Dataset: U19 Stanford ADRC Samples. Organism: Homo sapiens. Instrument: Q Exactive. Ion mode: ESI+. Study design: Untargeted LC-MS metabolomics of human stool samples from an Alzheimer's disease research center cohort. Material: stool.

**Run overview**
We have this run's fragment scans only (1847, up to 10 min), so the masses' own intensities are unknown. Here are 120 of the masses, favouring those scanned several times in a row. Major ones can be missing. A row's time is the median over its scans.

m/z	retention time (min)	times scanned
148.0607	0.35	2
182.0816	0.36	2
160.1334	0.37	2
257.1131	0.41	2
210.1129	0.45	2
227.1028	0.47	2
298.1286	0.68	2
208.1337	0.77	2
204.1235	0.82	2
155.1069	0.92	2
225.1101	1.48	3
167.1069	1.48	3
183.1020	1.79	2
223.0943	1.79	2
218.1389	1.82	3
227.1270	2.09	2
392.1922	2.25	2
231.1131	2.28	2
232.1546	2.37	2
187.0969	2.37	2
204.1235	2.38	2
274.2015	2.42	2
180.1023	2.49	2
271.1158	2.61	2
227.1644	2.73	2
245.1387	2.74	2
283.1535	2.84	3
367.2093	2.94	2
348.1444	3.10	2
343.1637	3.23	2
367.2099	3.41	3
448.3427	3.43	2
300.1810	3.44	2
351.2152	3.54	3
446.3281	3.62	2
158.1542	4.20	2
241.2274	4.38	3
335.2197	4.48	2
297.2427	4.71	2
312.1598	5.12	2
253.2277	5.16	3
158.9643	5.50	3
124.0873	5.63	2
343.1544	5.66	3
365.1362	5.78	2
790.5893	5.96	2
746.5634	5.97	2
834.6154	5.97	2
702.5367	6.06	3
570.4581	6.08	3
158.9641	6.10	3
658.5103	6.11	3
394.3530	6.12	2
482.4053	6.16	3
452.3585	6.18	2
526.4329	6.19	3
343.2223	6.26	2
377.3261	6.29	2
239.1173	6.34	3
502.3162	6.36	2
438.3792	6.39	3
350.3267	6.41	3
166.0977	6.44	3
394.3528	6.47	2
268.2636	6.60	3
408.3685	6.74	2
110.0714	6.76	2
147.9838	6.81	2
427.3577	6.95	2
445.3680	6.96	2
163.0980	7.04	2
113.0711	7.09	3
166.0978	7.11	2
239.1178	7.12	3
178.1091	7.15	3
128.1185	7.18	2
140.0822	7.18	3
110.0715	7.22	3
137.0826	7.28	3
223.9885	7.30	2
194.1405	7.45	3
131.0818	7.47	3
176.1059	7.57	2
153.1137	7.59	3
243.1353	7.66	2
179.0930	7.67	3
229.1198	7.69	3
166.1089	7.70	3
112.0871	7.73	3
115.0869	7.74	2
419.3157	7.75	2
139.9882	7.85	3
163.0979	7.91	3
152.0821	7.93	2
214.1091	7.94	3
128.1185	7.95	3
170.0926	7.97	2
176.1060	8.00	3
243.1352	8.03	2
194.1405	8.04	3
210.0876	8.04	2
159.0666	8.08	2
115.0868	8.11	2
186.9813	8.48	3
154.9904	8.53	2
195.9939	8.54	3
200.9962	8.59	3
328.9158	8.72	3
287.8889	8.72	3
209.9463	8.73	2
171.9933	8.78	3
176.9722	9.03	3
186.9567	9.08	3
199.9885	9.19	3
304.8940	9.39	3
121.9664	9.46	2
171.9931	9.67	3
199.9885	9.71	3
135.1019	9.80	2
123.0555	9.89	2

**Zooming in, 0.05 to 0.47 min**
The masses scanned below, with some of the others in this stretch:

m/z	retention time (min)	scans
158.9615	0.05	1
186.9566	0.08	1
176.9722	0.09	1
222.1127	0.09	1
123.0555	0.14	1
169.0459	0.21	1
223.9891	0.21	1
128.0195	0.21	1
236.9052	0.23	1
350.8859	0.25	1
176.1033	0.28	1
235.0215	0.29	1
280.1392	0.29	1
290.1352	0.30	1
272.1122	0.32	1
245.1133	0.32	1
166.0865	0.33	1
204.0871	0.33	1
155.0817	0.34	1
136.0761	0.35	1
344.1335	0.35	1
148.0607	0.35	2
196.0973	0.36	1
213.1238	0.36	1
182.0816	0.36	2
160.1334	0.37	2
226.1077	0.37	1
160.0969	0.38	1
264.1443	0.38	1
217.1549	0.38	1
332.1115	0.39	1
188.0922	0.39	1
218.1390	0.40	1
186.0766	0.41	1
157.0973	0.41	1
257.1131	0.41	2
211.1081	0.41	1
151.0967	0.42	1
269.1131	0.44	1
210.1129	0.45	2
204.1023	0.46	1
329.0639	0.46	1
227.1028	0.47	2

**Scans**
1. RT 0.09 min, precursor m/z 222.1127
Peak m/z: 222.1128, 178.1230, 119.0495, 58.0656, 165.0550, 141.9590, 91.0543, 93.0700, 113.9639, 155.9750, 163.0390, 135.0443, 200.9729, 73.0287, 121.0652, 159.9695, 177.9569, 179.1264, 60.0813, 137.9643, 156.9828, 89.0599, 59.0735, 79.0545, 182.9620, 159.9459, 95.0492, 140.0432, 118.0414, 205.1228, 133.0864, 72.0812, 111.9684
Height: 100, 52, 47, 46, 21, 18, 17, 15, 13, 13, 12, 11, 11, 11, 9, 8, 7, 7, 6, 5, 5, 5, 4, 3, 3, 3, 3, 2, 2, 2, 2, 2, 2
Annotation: The ion is C12H16NO3+. (p = 1.00).
Annotated peaks: 222.1128 = C12H16NO3+ (precursor) | 178.1230 = C11H16NO+ loss of CO2 | 165.0550 = C9H9O3+ loss of C3H7N | 163.0390 = C9H7O3+ loss of C3H9N | 135.0443 = C8H7O2+ loss of C4H9NO | 121.0652 = C8H9O+ | 119.0495 = C8H7O+ | 95.0492 = C6H7O+ | 93.0700 = C7H9+ | 91.0543 = C7H7+ | 79.0545 = C6H7+ | 73.0287 = C3H5O2+ | 72.0812 = C4H10N+ | 60.0813 = C3H10N+ | 58.0656 = C3H8N+

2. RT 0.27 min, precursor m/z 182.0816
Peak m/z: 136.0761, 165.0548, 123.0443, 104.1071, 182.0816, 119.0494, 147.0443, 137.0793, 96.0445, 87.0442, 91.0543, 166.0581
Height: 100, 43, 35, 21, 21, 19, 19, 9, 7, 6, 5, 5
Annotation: [M+H]+, C9H11NO3, NC(Cc1ccc(O)cc1)C(=O)O, Tyrosine [level 2] No standard was run, so an isomer is possible.
Annotated peaks: 182.0816 = C9H12NO3+ (precursor) | 165.0548 = C9H9O3+ loss of NH3 | 147.0443 = C9H7O2+ loss of H2O + NH3 | 136.0761 = C8H10NO+ loss of CH2O2 | 123.0443 = C7H7O2+ loss of C2H5NO | 119.0494 = C8H7O+ loss of CH5NO2 | 91.0543 = C7H7+ loss of C2H5NO3

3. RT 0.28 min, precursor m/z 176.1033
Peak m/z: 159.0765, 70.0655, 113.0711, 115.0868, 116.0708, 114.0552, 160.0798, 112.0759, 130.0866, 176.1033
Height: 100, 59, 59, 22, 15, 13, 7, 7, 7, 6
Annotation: [M+H]+ of Citrulline (C6H13N3O3); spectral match. NC(=O)NCCCC(N)C(=O)O.
Annotated peaks: 176.1033 = C6H14N3O3+ (precursor) | 159.0765 = C6H11N2O3+ loss of NH3 | 116.0708 = C5H10NO2+ from *CCCC(N)C(=O)O | 115.0868 = C5H11N2O+ loss of CH3NO2 | 114.0552 = C5H8NO2+ loss of CH6N2O | 113.0711 = C5H9N2O+ loss of CH5NO2 | 70.0655 = C4H8N+

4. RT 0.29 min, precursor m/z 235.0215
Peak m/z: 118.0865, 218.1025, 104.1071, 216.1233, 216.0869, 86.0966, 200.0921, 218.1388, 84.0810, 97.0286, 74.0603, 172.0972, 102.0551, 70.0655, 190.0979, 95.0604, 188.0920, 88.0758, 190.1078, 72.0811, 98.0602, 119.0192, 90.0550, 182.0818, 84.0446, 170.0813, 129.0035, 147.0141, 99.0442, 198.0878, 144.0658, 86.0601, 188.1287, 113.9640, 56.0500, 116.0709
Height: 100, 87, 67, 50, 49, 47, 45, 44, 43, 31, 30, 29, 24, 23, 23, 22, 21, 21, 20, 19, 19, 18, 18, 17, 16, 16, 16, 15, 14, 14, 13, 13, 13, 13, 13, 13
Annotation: By mass alone: 102.0551 C4H8NO2+, 99.0442 C5H7O2+, 97.0286 C5H5O2+, 90.0550 C3H8NO2+, 86.0601 C4H8NO+, 84.0446 C4H6NO+, 74.0603 C3H8NO+, 56.0500 C3H6N+. No confident formula. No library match.

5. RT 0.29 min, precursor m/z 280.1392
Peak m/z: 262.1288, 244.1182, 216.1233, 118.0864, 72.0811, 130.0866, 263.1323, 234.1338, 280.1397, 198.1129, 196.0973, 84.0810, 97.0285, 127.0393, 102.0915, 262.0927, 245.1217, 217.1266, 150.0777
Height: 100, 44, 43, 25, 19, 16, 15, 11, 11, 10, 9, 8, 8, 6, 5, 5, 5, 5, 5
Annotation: Likely formula C11H21NO7 ([M+H]+, ion C11H22NO7+). (p = 0.99). Likely class: Carboxylic acids and derivatives.
Chance of each structure for C11H21NO7 [M+H]+: N-(1-Deoxy-1-fructosyl)valine, CC(C)C(NCC1(O)OC(CO)C(O)C1O)C(=O)O 16% | CC(C)C(NCC(=O)C(O)C(O)C(O)CO)C(=O)O 8% | N-(1-deoxy-fructopyranos-1-yl)-valine betaine, CC(C)C(NCC1(O)OCC(O)C(O)C1O)C(=O)O 7% | something else 69%
Annotated peaks: 280.1397 = C11H22NO7+ (precursor) | 262.1288 = C11H20NO6+ loss of H2O | 244.1182 = C11H18NO5+ loss of 2 H2O | 234.1338 = C10H20NO5+ loss of CH2O2 | 216.1233 = C10H18NO4+ loss of CH2O2 + H2O | 198.1129 = C10H16NO3+ | 196.0973 = C10H14NO3+ | 130.0866 = C6H12NO2+ | 127.0393 = C6H7O3+ | 118.0864 = C5H12NO2+ | 102.0915 = C5H12NO+ | 97.0285 = C5H5O2+ | 84.0810 = C5H10N+ | 72.0811 = C4H10N+

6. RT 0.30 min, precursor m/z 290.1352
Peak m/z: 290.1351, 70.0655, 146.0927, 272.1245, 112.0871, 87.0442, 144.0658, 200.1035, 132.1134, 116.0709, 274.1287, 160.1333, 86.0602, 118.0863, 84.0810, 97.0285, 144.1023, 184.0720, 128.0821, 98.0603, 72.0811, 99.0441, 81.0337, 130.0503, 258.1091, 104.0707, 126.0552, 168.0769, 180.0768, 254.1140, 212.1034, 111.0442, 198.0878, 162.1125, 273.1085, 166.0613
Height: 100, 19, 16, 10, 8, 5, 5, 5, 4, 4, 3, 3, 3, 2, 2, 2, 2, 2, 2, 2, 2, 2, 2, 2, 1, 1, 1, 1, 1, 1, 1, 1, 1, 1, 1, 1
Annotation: Tentative composition C11H20N3O6+. (p = 0.77).
Annotated peaks: 290.1351 = C11H20N3O6+ (precursor) | 273.1085 = C11H17N2O6+ loss of NH3 | 272.1245 = C11H18N3O5+ loss of H2O | 258.1091 = C10H16N3O5+ loss of CH4O | 254.1140 = C11H16N3O4+ loss of 2 H2O | 212.1034 = C9H14N3O3+ loss of C2H6O3 | 200.1035 = C8H14N3O3+ loss of C3H6O3 | 198.0878 = C8H12N3O3+ loss of C3H8O3 | 180.0768 = C8H10N3O2+ | 168.0769 = C7H10N3O2+ | 162.1125 = C7H16NO3+ | 160.1333 = C8H18NO2+ | 146.0927 = C5H12N3O2+ | 144.1023 = C7H14NO2+ | 144.0658 = C6H10NO3+ | 132.1134 = C5H14N3O+ | 130.0503 = C5H8NO3+ | 128.0821 = C5H10N3O+ | 126.0552 = C6H8NO2+ | 118.0863 = C5H12NO2+ | 116.0709 = C5H10NO2+ | 112.0871 = C5H10N3+ | 111.0442 = C6H7O2+ | 104.0707 = C4H10NO2+ | 99.0441 = C5H7O2+ | 98.0603 = C5H8NO+ | 97.0285 = C5H5O2+ | 87.0442 = C4H7O2+ | 86.0602 = C4H8NO+ | 84.0810 = C5H10N+ | 81.0337 = C5H5O+ | 72.0811 = C4H10N+ | 70.0655 = C4H8N+

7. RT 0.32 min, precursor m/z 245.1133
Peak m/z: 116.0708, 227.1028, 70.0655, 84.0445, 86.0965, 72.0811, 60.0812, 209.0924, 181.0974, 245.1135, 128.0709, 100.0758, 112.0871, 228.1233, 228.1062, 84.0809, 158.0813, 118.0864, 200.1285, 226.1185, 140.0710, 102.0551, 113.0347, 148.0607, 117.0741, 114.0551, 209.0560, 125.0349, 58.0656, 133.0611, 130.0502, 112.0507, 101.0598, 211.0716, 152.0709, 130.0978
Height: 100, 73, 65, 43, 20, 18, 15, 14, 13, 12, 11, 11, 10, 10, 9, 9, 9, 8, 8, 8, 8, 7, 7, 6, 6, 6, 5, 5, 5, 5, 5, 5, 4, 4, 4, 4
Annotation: The ion is C10H17N2O5+. (p = 1.00).
Annotated peaks: 245.1135 = C10H17N2O5+ (precursor) | 227.1028 = C10H15N2O4+ loss of H2O | 211.0716 = C9H11N2O4+ | 209.0924 = C10H13N2O3+ loss of 2 H2O | 181.0974 = C9H13N2O2+ loss of CH2O2 + H2O | 158.0813 = C7H12NO3+ loss of C3H5NO2 | 152.0709 = C8H10NO2+ loss of C2H7NO3 | 148.0607 = C5H10NO4+ loss of C5H7NO | 140.0710 = C7H10NO2+ | 133.0611 = C4H9N2O3+ | 130.0502 = C5H8NO3+ | 128.0709 = C6H10NO2+ | 125.0349 = C5H5N2O2+ | 118.0864 = C5H12NO2+ | 116.0708 = C5H10NO2+ | 114.0551 = C5H8NO2+ | 113.0347 = C4H5N2O2+ | 102.0551 = C4H8NO2+ | 101.0598 = C5H9O2+ | 100.0758 = C5H10NO+ | 86.0965 = C5H12N+ | 84.0809 = C5H10N+ | 84.0445 = C4H6NO+ | 72.0811 = C4H10N+ | 70.0655 = C4H8N+ | 60.0812 = C3H10N+ | 58.0656 = C3H8N+

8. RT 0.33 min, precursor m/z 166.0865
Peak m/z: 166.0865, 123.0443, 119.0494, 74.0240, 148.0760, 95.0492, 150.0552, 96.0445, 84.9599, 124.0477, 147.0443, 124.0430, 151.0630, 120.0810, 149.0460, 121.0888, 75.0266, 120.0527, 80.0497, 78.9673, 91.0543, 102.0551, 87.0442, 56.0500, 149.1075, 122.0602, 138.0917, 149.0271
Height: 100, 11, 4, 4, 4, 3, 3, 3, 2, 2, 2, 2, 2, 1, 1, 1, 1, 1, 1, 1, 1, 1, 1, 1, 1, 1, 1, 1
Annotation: The ion is C9H12NO2+. (p = 0.99).
Annotated peaks: 166.0865 = C9H12NO2+ (precursor) | 151.0630 = C8H9NO2+• | 150.0552 = C8H8NO2+ loss of CH4 | 148.0760 = C9H10NO+ loss of H2O | 138.0917 = C8H12NO+ loss of CO | 123.0443 = C7H7O2+ loss of C2H5N | 122.0602 = C7H8NO+ loss of C2H4O | 121.0888 = C8H11N+• | 120.0810 = C8H10N+ loss of CH2O2 | 119.0494 = C8H7O+ loss of CH5NO | 102.0551 = C4H8NO2+ loss of C5H4 | 96.0445 = C5H6NO+ loss of C4H6O | 95.0492 = C6H7O+ loss of C3H5NO | 91.0543 = C7H7+ loss of C2H5NO2 | 87.0442 = C4H7O2+ loss of C5H5N | 80.0497 = C5H6N+ loss of C4H6O2 | 74.0240 = C2H4NO2+ loss of C7H8 | 56.0500 = C3H6N+

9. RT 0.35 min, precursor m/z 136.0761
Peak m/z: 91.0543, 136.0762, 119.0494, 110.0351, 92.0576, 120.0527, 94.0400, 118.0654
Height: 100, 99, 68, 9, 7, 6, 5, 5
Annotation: The ion is C8H10NO+. (p = 1.00).
Annotated peaks: 136.0762 = C8H10NO+ (precursor) | 119.0494 = C8H7O+ loss of NH3 | 118.0654 = C8H8N+ loss of H2O | 91.0543 = C7H7+ loss of CH3NO

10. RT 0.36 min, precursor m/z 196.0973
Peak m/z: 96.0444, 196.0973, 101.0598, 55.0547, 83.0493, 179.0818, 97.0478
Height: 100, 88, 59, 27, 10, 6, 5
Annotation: The ion is C10H14NO3+. (p = 0.99).
Chance of each structure for C10H13NO3 [M+H]+: 5-(4-oxo-1-pyridinyl)pentanoic acid, O=C(O)CCCCn1ccc(=O)cc1 14% | O=C([O-])CCCC[n+]1cccc(O)c1 (in silico) 3% | something else 83%
Annotated peaks: 196.0973 = C10H14NO3+ (precursor) | 101.0598 = C5H9O2+ loss of C5H5NO | 96.0444 = C5H6NO+ | 83.0493 = C5H7O+ | 55.0547 = C4H7+

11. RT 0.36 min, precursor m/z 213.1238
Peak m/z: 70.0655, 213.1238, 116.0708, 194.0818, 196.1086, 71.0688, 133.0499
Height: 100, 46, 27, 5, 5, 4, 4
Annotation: The ion is C10H17N2O3+. (p = 1.00). Likely class: Carboxylic acids and derivatives.
Annotated peaks: 213.1238 = C10H17N2O3+ (precursor) | 116.0708 = C5H10NO2+ loss of C5H7NO | 70.0655 = C4H8N+

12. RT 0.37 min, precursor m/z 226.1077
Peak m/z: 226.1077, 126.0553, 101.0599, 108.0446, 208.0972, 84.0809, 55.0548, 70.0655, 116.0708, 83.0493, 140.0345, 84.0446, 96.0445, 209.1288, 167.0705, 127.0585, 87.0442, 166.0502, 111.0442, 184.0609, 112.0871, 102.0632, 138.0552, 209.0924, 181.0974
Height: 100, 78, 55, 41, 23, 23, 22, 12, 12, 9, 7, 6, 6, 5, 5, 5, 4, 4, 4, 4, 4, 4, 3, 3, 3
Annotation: Likely formula C11H15NO4 ([M+H]+, ion C11H16NO4+). (p = 0.85).
Annotated peaks: 226.1077 = C11H16NO4+ (precursor) | 208.0972 = C11H14NO3+ loss of H2O | 184.0609 = C8H10NO4+ loss of C3H6 | 167.0705 = C9H11O3+ loss of C2H5NO | 166.0502 = C8H8NO3+ loss of C3H8O | 140.0345 = C6H6NO3+ loss of C5H10O | 138.0552 = C7H8NO2+ loss of C4H8O2 | 126.0553 = C6H8NO2+ | 116.0708 = C5H10NO2+ | 111.0442 = C6H7O2+ | 108.0446 = C6H6NO+ | 101.0599 = C5H9O2+ | 96.0445 = C5H6NO+ | 87.0442 = C4H7O2+ | 84.0809 = C5H10N+ | 84.0446 = C4H6NO+ | 83.0493 = C5H7O+ | 70.0655 = C4H8N+ | 55.0548 = C4H7+

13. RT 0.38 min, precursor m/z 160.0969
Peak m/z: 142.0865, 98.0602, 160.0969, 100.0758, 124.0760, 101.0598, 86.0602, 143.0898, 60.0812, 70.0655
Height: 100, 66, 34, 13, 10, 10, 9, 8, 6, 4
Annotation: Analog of N-methyldeoxynojirimycin (CN1CC(O)C(O)C(O)C1CO); mass difference -18.0106, -H2O. 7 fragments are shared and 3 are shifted. Ion formula C7H14NO3+. The formula is firmer than the structure.
Annotated peaks: 160.0969 = C7H14NO3+ (precursor) | 142.0865 = C7H12NO2+ loss of H2O | 124.0760 = C7H10NO+ loss of 2 H2O | 100.0758 = C5H10NO+ loss of C2H4O2 | 98.0602 = C5H8NO+ loss of C2H6O2 | 86.0602 = C4H8NO+ loss of C3H6O2 | 70.0655 = C4H8N+ loss of C3H6O3

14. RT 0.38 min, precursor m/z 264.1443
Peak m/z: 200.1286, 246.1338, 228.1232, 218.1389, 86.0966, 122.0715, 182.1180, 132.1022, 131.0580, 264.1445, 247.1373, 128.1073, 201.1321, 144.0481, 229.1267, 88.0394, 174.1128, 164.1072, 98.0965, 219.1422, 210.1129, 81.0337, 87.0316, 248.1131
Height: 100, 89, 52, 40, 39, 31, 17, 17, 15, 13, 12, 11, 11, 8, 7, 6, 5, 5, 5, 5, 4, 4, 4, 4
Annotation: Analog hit: a known compound | CC(C)(C)C(N)C(=O)OCC(=O)C(O)C(O)C(O)CO | [M+H]+ | delta -30.0106 | -CH2O. 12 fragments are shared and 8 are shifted. Formula C11H21NO6, [M+H]+. Treat the relationship as a lead only.
Annotated peaks: 264.1445 = C11H22NO6+ (precursor) | 246.1338 = C11H20NO5+ loss of H2O | 228.1232 = C11H18NO4+ loss of 2 H2O | 218.1389 = C10H20NO4+ loss of CH2O2 | 210.1129 = C11H16NO3+ loss of 3 H2O | 200.1286 = C10H18NO3+ loss of CH2O2 + H2O | 182.1180 = C10H16NO2+ | 164.1072 = C10H14NO+ | 132.1022 = C6H14NO2+ | 128.1073 = C7H14NO+ | 98.0965 = C6H12N+ | 86.0966 = C5H12N+

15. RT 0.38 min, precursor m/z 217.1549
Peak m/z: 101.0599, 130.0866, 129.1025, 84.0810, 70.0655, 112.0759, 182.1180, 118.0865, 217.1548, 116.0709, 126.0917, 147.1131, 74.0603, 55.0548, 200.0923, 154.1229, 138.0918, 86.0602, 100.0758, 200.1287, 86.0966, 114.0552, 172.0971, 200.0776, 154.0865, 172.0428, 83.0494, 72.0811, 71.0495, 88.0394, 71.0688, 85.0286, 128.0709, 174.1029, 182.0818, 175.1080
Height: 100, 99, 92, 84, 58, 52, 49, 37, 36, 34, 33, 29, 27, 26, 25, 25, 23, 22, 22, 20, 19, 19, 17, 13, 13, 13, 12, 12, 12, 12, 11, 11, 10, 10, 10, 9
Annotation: Tentatively Lys-C4:0, CCCC(=O)NC(CCCCN)C(=O)O or a related isomer (C10H20N2O3, [M+H]+). (p = 0.55). Likely class: Carboxylic acids and derivatives.
Annotated peaks: 217.1548 = C10H21N2O3+ (precursor) | 200.1287 = C10H18NO3+ loss of NH3 | 182.1180 = C10H16NO2+ loss of H2O + NH3 | 175.1080 = C7H15N2O3+ loss of C3H6 | 172.0971 = C8H14NO3+ loss of C2H7N | 154.1229 = C9H16NO+ loss of CH5NO2 | 154.0865 = C8H12NO2+ | 147.1131 = C6H15N2O2+ loss of C4H6O | 138.0918 = C8H12NO+ | 130.0866 = C6H12NO2+ loss of C4H9NO | 129.1025 = C6H13N2O+ loss of C4H8O2 | 128.0709 = C6H10NO2+ loss of C4H11NO | 126.0917 = C7H12NO+ loss of C3H9NO2 | 118.0865 = C5H12NO2+ loss of C5H9NO | 116.0709 = C5H10NO2+ | 114.0552 = C5H8NO2+ | 112.0759 = C6H10NO+ | 101.0599 = C5H9O2+ | 100.0758 = C5H10NO+ | 88.0394 = C3H6NO2+ | 86.0966 = C5H12N+ | 86.0602 = C4H8NO+ | 85.0286 = C4H5O2+ | 84.0810 = C5H10N+ | 83.0494 = C5H7O+ | 74.0603 = C3H8NO+ | 72.0811 = C4H10N+ | 71.0495 = C4H7O+ | 70.0655 = C4H8N+ | 55.0548 = C4H7+

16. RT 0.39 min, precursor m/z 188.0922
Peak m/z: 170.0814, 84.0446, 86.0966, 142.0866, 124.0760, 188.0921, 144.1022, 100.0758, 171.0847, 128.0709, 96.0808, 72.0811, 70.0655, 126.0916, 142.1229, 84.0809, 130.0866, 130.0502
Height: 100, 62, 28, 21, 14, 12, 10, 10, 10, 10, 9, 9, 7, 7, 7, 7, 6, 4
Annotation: The ion is C8H14NO4+. (p = 0.98). Likely class: Carboxylic acids and derivatives.
Annotated peaks: 188.0921 = C8H14NO4+ (precursor) | 170.0814 = C8H12NO3+ loss of H2O | 144.1022 = C7H14NO2+ loss of CO2 | 142.0866 = C7H12NO2+ loss of CH2O2 | 130.0866 = C6H12NO2+ loss of C2H2O2 | 130.0502 = C5H8NO3+ loss of C3H6O | 128.0709 = C6H10NO2+ loss of C2H4O2 | 126.0916 = C7H12NO+ loss of CH2O3 | 124.0760 = C7H10NO+ loss of CH2O2 + H2O | 100.0758 = C5H10NO+ loss of C3H4O3 | 96.0808 = C6H10N+ loss of C2H4O4 | 86.0966 = C5H12N+ | 84.0809 = C5H10N+ | 84.0446 = C4H6NO+ | 72.0811 = C4H10N+ | 70.0655 = C4H8N+

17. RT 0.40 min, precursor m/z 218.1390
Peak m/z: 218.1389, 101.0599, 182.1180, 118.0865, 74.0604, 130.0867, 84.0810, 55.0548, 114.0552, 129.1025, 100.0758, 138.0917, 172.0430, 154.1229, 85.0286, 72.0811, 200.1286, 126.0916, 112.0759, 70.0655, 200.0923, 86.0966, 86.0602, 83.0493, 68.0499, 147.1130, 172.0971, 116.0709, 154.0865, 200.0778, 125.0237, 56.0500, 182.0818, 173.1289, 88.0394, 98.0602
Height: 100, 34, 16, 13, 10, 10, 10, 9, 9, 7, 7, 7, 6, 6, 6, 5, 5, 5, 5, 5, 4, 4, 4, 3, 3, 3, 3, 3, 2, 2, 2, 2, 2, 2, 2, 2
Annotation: The ion is C10H20NO4+. (p = 1.00).
Annotated peaks: 218.1389 = C10H20NO4+ (precursor) | 200.1286 = C10H18NO3+ loss of H2O | 182.1180 = C10H16NO2+ loss of 2 H2O | 172.0971 = C8H14NO3+ loss of C2H6O | 154.1229 = C9H16NO+ loss of CH2O2 + H2O | 154.0865 = C8H12NO2+ | 138.0917 = C8H12NO+ | 130.0867 = C6H12NO2+ loss of C4H8O2 | 126.0916 = C7H12NO+ loss of C3H8O3 | 118.0865 = C5H12NO2+ | 116.0709 = C5H10NO2+ | 114.0552 = C5H8NO2+ | 112.0759 = C6H10NO+ | 101.0599 = C5H9O2+ | 100.0758 = C5H10NO+ | 98.0602 = C5H8NO+ | 88.0394 = C3H6NO2+ | 86.0966 = C5H12N+ | 86.0602 = C4H8NO+ | 85.0286 = C4H5O2+ | 84.0810 = C5H10N+ | 83.0493 = C5H7O+ | 74.0604 = C3H8NO+ | 72.0811 = C4H10N+ | 70.0655 = C4H8N+ | 68.0499 = C4H6N+ | 56.0500 = C3H6N+ | 55.0548 = C4H7+

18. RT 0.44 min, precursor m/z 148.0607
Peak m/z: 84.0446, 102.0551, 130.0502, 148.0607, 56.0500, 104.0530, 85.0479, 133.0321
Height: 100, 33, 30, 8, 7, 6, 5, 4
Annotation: Level 2: glutamic acid | C5H9NO4 | [M+H]+ | NC(CCC(=O)O)C(=O)O.
Annotated peaks: 148.0607 = C5H10NO4+ (precursor) | 130.0502 = C5H8NO3+ loss of H2O | 102.0551 = C4H8NO2+ loss of CH2O2 | 84.0446 = C4H6NO+ loss of CH2O2 + H2O | 56.0500 = C3H6N+ loss of C2H4O4

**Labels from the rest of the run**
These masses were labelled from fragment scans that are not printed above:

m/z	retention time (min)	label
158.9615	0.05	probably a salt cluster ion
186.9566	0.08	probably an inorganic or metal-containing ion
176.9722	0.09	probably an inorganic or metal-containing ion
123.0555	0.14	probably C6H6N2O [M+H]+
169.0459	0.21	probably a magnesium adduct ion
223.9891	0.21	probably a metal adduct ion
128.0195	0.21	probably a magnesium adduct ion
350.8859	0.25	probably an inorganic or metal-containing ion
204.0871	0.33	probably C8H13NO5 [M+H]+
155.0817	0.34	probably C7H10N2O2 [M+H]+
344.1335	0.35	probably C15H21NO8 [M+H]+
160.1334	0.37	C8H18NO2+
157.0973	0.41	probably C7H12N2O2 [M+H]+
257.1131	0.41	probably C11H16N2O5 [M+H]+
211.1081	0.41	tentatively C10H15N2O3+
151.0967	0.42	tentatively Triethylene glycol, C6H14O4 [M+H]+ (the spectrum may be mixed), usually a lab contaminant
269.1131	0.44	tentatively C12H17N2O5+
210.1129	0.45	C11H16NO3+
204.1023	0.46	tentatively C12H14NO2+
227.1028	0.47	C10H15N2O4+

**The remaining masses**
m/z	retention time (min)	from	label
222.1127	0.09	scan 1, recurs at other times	C12H16NO3+ (perhaps background, or a peak's tail)
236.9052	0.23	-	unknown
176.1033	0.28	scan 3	putatively Citrulline, C6H13N3O3 [M+H]+
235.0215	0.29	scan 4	unknown
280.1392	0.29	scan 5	probably C11H21NO7 [M+H]+
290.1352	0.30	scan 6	tentatively C11H20N3O6+
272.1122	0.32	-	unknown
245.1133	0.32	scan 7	C10H17N2O5+
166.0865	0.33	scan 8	C9H12NO2+
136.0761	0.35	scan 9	C8H10NO+
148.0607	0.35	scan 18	putatively glutamic acid, C5H9NO4 [M+H]+
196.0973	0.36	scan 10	C10H14NO3+
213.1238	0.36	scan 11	C10H17N2O3+
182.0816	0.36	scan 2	putatively Tyrosine, C9H11NO3 [M+H]+
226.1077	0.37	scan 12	probably C11H15NO4 [M+H]+
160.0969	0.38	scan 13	C7H14NO3+
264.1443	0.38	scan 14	probably C11H21NO6 [M+H]+
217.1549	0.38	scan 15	tentatively Lys-C4:0 or an isomer, C10H20N2O3 [M+H]+
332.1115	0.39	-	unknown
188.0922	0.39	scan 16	C8H14NO4+
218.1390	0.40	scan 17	C10H20NO4+
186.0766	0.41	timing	probably [M+H-H2O]+ of the molecule that gives 204.0871 (C8H13NO5)
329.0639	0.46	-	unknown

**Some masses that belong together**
- At 0.33 min, 2 masses probably come from one molecule, C8H13NO5: 204.0871 [M+H]+ and 186.0766 [M+H-H2O]+.